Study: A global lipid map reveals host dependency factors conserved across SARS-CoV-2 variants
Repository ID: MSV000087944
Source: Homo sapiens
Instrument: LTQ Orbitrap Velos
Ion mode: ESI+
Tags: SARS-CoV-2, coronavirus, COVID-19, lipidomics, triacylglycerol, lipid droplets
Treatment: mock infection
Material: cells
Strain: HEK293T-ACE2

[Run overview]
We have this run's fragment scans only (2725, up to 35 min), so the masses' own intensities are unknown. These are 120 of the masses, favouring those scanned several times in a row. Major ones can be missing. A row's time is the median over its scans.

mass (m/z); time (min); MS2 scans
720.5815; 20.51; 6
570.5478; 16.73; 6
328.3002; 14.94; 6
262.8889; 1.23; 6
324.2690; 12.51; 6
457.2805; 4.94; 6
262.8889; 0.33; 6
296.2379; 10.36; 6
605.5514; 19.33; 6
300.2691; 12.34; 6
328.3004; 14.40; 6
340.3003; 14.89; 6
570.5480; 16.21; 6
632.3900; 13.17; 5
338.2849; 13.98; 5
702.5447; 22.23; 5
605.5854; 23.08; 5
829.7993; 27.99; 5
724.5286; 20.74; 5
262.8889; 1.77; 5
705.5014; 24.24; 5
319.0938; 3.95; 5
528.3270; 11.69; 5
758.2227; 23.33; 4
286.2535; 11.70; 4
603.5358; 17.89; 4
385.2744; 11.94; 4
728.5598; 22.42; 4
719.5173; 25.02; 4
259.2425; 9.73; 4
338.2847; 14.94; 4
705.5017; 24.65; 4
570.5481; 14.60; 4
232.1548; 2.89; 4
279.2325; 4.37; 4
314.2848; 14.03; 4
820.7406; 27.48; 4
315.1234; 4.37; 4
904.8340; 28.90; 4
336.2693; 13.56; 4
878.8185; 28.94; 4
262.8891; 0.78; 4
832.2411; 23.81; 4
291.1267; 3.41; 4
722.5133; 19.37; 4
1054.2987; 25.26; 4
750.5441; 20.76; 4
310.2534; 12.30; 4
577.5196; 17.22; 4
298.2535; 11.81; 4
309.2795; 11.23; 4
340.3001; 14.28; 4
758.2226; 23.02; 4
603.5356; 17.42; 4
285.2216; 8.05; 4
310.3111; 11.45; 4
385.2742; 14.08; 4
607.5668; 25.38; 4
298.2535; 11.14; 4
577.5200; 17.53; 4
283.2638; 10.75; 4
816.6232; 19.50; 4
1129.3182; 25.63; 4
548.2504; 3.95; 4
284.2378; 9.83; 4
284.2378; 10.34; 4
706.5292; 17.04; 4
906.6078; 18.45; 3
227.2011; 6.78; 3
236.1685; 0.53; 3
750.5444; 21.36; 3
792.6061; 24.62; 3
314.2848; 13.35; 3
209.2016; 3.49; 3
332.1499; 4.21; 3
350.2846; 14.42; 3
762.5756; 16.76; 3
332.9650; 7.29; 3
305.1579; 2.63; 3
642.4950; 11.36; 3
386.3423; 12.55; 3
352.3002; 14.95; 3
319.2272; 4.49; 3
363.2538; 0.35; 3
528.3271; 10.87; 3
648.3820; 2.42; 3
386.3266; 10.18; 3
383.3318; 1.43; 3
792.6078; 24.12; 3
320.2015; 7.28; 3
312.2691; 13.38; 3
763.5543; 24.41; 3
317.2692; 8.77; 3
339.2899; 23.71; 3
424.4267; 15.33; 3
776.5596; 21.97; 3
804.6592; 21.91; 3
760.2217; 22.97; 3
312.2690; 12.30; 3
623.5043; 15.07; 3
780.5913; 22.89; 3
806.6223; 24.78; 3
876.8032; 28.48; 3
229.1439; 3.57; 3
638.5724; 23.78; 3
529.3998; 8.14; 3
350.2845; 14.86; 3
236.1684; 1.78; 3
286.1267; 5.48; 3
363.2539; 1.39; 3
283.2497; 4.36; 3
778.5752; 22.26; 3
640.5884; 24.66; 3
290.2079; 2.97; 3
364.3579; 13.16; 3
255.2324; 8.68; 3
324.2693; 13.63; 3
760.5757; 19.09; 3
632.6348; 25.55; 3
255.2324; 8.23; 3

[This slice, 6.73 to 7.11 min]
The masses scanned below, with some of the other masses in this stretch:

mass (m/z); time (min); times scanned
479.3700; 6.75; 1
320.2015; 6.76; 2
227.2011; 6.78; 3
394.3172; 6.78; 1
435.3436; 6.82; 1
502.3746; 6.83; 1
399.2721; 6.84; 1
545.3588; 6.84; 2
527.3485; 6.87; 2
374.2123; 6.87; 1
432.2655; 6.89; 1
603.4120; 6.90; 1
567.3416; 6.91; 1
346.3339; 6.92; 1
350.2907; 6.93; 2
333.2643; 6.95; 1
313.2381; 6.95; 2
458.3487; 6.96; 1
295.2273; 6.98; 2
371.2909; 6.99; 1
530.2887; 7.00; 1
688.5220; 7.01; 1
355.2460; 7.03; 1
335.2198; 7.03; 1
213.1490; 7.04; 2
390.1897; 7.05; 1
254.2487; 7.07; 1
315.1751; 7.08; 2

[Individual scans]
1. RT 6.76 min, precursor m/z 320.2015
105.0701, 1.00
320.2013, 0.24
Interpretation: Best ion formula, uncertain: C22H26NO+. (p = 0.71).
Fragment ions: 105.0701 C8H9+; 320.2013 C22H26NO+ precursor

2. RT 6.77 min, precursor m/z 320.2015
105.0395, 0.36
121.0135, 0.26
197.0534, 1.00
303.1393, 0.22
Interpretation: Best ion formula, uncertain: C22H26NO+. A better scan would help confirm this. Some main peaks are unassigned, so the spectrum may be mixed.

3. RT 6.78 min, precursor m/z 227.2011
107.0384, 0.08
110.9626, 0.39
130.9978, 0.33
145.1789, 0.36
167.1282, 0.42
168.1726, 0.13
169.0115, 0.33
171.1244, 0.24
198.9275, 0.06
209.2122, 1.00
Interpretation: Best ion formula, uncertain: C14H27O2+. A better scan would help confirm this. Some main peaks are unassigned, so the spectrum may be mixed.

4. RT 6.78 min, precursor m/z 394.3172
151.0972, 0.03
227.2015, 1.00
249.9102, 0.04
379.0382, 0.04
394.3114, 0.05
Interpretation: Ion formula C20H44NO6+; adduct and structure open. A better scan would help confirm this. Some main peaks are unassigned, so the spectrum may be mixed.

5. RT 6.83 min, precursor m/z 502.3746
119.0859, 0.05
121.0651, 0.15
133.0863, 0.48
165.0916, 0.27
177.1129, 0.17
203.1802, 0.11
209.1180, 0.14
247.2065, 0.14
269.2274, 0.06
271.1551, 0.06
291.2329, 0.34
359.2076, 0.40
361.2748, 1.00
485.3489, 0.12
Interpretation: Ion formula C27H52NO7+; adduct and structure open. (p = 0.95).
Fragment ions: 119.0859 C9H11+; 121.0651 C8H9O+; 165.0916 C10H13O2+; 203.1802 C15H23+; 209.1180 C12H17O3+; 247.2065 C17H27O+; 269.2274 C20H29+; 271.1551 C14H23O5+; 359.2076 C18H31O7+; 485.3489 C27H49O7+ (loss of NH3)

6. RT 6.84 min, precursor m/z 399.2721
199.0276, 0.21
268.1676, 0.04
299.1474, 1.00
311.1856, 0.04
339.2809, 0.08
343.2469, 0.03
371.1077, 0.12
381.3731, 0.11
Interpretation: C20H40NaO6+; most likely C20H40O6 as [M+Na]+. No structure assigned. Another ion of the same compound would help confirm this. (p = 0.89).
Fragment ions: 299.1474 C13H24NaO6+

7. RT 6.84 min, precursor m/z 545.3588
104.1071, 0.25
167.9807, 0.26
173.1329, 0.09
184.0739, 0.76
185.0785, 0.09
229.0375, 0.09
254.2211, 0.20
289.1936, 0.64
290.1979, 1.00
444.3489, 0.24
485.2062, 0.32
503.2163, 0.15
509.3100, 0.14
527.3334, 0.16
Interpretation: Low-mass fragments fit 173.1329 C13H17+, 104.1071 C5H14NO+. Formula: undetermined. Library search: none.

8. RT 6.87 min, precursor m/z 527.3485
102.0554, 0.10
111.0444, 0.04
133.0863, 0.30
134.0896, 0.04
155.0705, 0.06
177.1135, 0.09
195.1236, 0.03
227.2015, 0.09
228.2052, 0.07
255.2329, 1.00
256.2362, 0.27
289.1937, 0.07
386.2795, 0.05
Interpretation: Low-mass fragments fit 155.0705 C8H11O3+, 133.0863 C6H13O3+, 102.0554 C4H8NO2+. Formula: undetermined. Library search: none.

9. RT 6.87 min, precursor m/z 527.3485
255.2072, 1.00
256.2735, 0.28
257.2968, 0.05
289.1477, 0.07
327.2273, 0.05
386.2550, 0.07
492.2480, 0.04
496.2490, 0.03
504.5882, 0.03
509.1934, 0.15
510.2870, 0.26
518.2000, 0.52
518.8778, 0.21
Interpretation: Best ion formula, uncertain: C31H47N2O5+. Some main peaks are unassigned, so the spectrum may be mixed.

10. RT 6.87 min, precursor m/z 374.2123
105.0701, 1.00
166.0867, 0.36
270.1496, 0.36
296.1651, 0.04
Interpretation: Ion formula C25H28NO2+; adduct and structure open. (p = 0.98).
Fragment ions: 105.0701 C8H9+; 166.0867 C9H12NO2+; 270.1496 C17H20NO2+

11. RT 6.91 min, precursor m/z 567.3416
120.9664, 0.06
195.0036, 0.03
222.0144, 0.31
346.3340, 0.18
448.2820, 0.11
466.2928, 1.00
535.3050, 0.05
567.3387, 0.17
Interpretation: Candidate ion formulas, none certain: C26H52N2O9P+ 0.31. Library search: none.

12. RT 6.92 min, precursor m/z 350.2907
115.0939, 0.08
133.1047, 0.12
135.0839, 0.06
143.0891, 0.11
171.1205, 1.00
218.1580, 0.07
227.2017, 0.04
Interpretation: Best ion formula, uncertain: C18H40NO5+. Another ion of the same compound would help confirm this. Some main peaks are unassigned, so the spectrum may be mixed.

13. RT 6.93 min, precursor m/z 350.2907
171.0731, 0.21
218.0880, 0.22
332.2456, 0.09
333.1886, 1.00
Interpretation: Best ion formula, uncertain: C18H40NO5+. Another ion of the same compound would help confirm this. Some main peaks are unassigned, so the spectrum may be mixed.

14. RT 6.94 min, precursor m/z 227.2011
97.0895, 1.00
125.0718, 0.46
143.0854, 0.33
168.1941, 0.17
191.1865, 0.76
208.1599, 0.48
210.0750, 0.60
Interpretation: Best ion formula, uncertain: C14H27O2+. Some main peaks are unassigned, so the spectrum may be mixed.

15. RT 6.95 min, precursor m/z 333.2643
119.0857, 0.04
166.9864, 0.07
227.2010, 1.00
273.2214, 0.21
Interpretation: C18H37O5+; most likely C18H36O5 as [M+H]+. No structure assigned. (p = 0.76).
Candidates for C18H36O5 [M+H]+, with the chance of each: 2-[2-(2-hydroxyethoxy)ethoxy]ethyl dodecanoate, CCCCCCCCCCCC(=O)OCCOCCOCCO, p=0.18; other, p=0.82
Fragment ions: 227.2010 C14H27O2+

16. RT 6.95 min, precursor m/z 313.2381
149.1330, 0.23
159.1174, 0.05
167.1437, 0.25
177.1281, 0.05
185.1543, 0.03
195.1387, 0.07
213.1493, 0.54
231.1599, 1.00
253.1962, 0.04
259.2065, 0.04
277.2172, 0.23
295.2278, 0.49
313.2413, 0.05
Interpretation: Ion formula C18H33O4+; adduct and structure open. (p = 1.00).
Candidates for C18H32O4 [M+H]+, with the chance of each: C=CCCCCOC(=O)CCCCCCCCCCC(=O)O (in silico), p=0.07; 1,8-dioxacycloicosane-9,20-dione, O=C1CCCCCCCCCCC(=O)OCCCCCCO1, p=0.05; other, p=0.88
Fragment ions: 149.1330 C11H17+; 159.1174 C12H15+; 167.1437 C11H19O+; 195.1387 C12H19O2+; 213.1493 C12H21O3+; 231.1599 C12H23O4+ (loss of C6H10); 277.2172 C18H29O2+ (loss of 2 H2O); 295.2278 C18H31O3+ (loss of H2O); 313.2413 C18H33O4+ precursor

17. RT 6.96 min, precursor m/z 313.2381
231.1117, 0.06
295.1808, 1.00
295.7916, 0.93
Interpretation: Best ion formula, uncertain: C18H33O4+. Some main peaks are unassigned, so the spectrum may be mixed.

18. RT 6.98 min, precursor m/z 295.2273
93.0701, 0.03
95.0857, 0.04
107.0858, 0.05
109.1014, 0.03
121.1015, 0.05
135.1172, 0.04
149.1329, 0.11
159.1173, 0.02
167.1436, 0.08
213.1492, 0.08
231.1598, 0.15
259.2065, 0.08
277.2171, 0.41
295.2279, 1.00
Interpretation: Ion formula C18H31O3+; adduct and structure open. (p = 1.00).
Fragment ions: 93.0701 C7H9+; 95.0857 C7H11+; 107.0858 C8H11+; 109.1014 C8H13+; 121.1015 C9H13+; 135.1172 C10H15+; 149.1329 C11H17+; 159.1173 C12H15+; 167.1436 C11H19O+; 213.1492 C12H21O3+ (loss of C6H10); 259.2065 C18H27O+ (loss of 2 H2O); 277.2171 C18H29O2+ (loss of H2O); 295.2279 C18H31O3+ precursor

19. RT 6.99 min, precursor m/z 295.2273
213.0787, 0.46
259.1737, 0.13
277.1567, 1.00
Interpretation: Ion formula C18H31O3+; adduct and structure open. A better scan would help confirm this. Some main peaks are unassigned, so the spectrum may be mixed.

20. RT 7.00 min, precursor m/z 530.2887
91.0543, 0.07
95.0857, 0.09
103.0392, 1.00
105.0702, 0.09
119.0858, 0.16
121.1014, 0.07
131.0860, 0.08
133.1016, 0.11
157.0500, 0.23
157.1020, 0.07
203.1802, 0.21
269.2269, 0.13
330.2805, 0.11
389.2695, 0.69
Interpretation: C26H45NO8P+; most likely C26H44NO8P as [M+H]+. No structure assigned. (p = 0.98). Class: Glycerophospholipids.
Candidates for C26H44NO8P [M+H]+, with the chance of each: CCCCCC=CCC=CCC=CCC=CCCCC(=O)OCC(COP(=O)(O)OCCN)OC=O (in silico), p=0.07; CCCCCC=CCC=CCC=CCC=CCCCC(=O)OC(COC=O)COP(=O)(O)OCCN (in silico), p=0.06; other, p=0.87
Fragment ions: 91.0543 C7H7+; 95.0857 C7H11+; 103.0392 C4H7O3+; 105.0702 C8H9+; 119.0858 C9H11+; 121.1014 C9H13+; 131.0860 C10H11+; 133.1016 C10H13+; 157.0500 C7H9O4+; 157.1020 C12H13+; 203.1802 C15H23+; 269.2269 C20H29+; 330.2805 C22H36NO+; 389.2695 C24H37O4+

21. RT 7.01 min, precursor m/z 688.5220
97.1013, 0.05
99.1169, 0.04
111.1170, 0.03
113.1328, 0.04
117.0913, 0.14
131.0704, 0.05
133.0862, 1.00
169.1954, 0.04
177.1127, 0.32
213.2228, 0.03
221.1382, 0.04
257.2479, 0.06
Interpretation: Tentatively CCCCCCCCCCCCOCCOCCOCCOCCOCCOCCOCCOCCOCCOCCOCCO or a related isomer (C34H70O12, [M+NH4]+). (p = 0.69). Class: Organooxygen compounds.
Fragment ions: 97.1013 C7H13+; 99.1169 C7H15+; 113.1328 C8H17+; 117.0913 C6H13O2+; 131.0704 C6H11O3+; 133.0862 C6H13O3+; 169.1954 C12H25+; 177.1127 C8H17O4+; 257.2479 C16H33O2+

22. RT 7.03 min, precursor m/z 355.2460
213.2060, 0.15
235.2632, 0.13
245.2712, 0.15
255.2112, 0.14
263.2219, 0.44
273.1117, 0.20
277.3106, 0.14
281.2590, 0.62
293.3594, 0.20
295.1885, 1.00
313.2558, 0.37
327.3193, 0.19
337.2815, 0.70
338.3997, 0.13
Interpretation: Appears at about the same time as scan 15, and the two masses fit one molecule, C18H36O5, as [M+H]+ there and [M+Na]+ here. The ion is then C18H36NaO5+.

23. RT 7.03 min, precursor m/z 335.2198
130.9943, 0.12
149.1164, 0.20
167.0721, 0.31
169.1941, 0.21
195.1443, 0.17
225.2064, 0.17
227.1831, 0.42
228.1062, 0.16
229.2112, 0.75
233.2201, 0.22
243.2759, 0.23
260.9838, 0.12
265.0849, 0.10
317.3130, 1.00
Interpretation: Ion formula C18H32NaO4+; adduct and structure open. Another ion of the same compound would help confirm this. Some main peaks are unassigned, so the spectrum may be mixed.

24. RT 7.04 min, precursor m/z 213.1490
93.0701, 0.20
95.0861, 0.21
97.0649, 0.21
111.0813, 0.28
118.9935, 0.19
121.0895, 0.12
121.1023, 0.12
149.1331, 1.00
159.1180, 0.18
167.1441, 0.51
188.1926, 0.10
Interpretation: Ion formula C12H21O3+; adduct and structure open. (p = 1.00).
Fragment ions: 93.0701 C7H9+; 95.0861 C7H11+; 97.0649 C6H9O+; 111.0813 C7H11O+; 121.1023 C9H13+ (loss of C3H8O3); 149.1331 C11H17+ (loss of CH2O2 + H2O); 159.1180 C12H15+ (loss of 3 H2O); 167.1441 C11H19O+ (loss of CH2O2)

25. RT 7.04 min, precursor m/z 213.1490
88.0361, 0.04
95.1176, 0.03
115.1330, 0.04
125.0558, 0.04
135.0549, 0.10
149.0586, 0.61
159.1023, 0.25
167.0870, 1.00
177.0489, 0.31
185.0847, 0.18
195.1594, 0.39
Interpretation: Ion formula C12H21O3+; adduct and structure open. A better scan would help confirm this. Some main peaks are unassigned, so the spectrum may be mixed.

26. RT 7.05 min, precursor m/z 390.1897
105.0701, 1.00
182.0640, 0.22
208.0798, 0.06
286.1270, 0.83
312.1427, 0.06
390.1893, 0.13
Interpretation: Best ion formula, uncertain: C25H28NOS+. (p = 0.61).
Fragment ions: 105.0701 C8H9+; 182.0640 C9H12NOS+; 208.0798 C11H14NOS+; 286.1270 C17H20NOS+; 312.1427 C19H22NOS+ (loss of C6H6); 390.1893 C25H28NOS+ precursor

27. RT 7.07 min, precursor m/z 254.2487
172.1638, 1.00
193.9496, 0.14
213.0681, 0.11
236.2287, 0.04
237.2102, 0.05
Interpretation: Best ion formula, uncertain: C16H32NO+. A better scan would help confirm this. Some main peaks are unassigned, so the spectrum may be mixed.

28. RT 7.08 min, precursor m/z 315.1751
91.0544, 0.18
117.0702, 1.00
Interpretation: Precursor ion composition C23H23O+; no structure assigned.
Fragment ions: 91.0544 C7H7+; 117.0702 C9H9+

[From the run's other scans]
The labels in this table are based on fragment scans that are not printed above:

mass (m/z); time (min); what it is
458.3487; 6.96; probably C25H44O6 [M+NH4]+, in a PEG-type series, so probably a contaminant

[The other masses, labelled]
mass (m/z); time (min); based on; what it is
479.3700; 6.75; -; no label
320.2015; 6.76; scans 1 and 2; tentatively C22H26NO+
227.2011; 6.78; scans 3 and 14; tentatively C14H27O2+ (the spectrum may be mixed)
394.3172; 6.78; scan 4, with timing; probably [M+NH4]+ of the molecule that gives 399.2721 (C20H40O6)
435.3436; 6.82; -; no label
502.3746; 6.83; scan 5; C27H52NO7+, in a PEG-type series, so probably a contaminant
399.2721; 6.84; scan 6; probably C20H40O6 [M+Na]+
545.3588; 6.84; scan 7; no label
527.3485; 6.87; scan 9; tentatively C31H47N2O5+ (the spectrum may be mixed)
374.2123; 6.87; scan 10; C25H28NO2+
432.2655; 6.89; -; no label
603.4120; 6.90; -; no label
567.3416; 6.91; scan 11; no label
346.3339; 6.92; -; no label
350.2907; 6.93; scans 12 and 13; tentatively C18H40NO5+ (the spectrum may be mixed)
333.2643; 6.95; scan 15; probably C18H36O5 [M+H]+
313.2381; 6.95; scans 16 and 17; C18H33O4+
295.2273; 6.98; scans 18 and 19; C18H31O3+
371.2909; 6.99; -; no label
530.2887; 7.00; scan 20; probably C26H44NO8P [M+H]+
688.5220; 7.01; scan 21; tentatively CCCCCCCCCCCCOCCOCCOCCOCCOCCOCCOCCOCCOCCOCCOCCO or an isomer, C34H70O12 [M+NH4]+, usually a lab contaminant
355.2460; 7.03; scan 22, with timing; probably [M+Na]+ of the molecule that gives 333.2643 (C18H36O5)
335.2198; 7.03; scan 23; probably C18H32NaO4+ (the spectrum may be mixed)
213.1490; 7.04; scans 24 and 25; C12H21O3+
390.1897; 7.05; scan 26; tentatively C25H28NOS+
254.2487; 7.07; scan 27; tentatively C16H32NO+ (the spectrum may be mixed)
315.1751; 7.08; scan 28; C23H23O+

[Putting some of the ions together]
- At 6.84 min, 2 masses probably come from one molecule, C20H40O6: 399.2721 [M+Na]+ and 394.3172 [M+NH4]+.
- At 6.95 min, 2 masses probably come from one molecule, C18H36O5: 333.2643 [M+H]+ and 355.2460 [M+Na]+.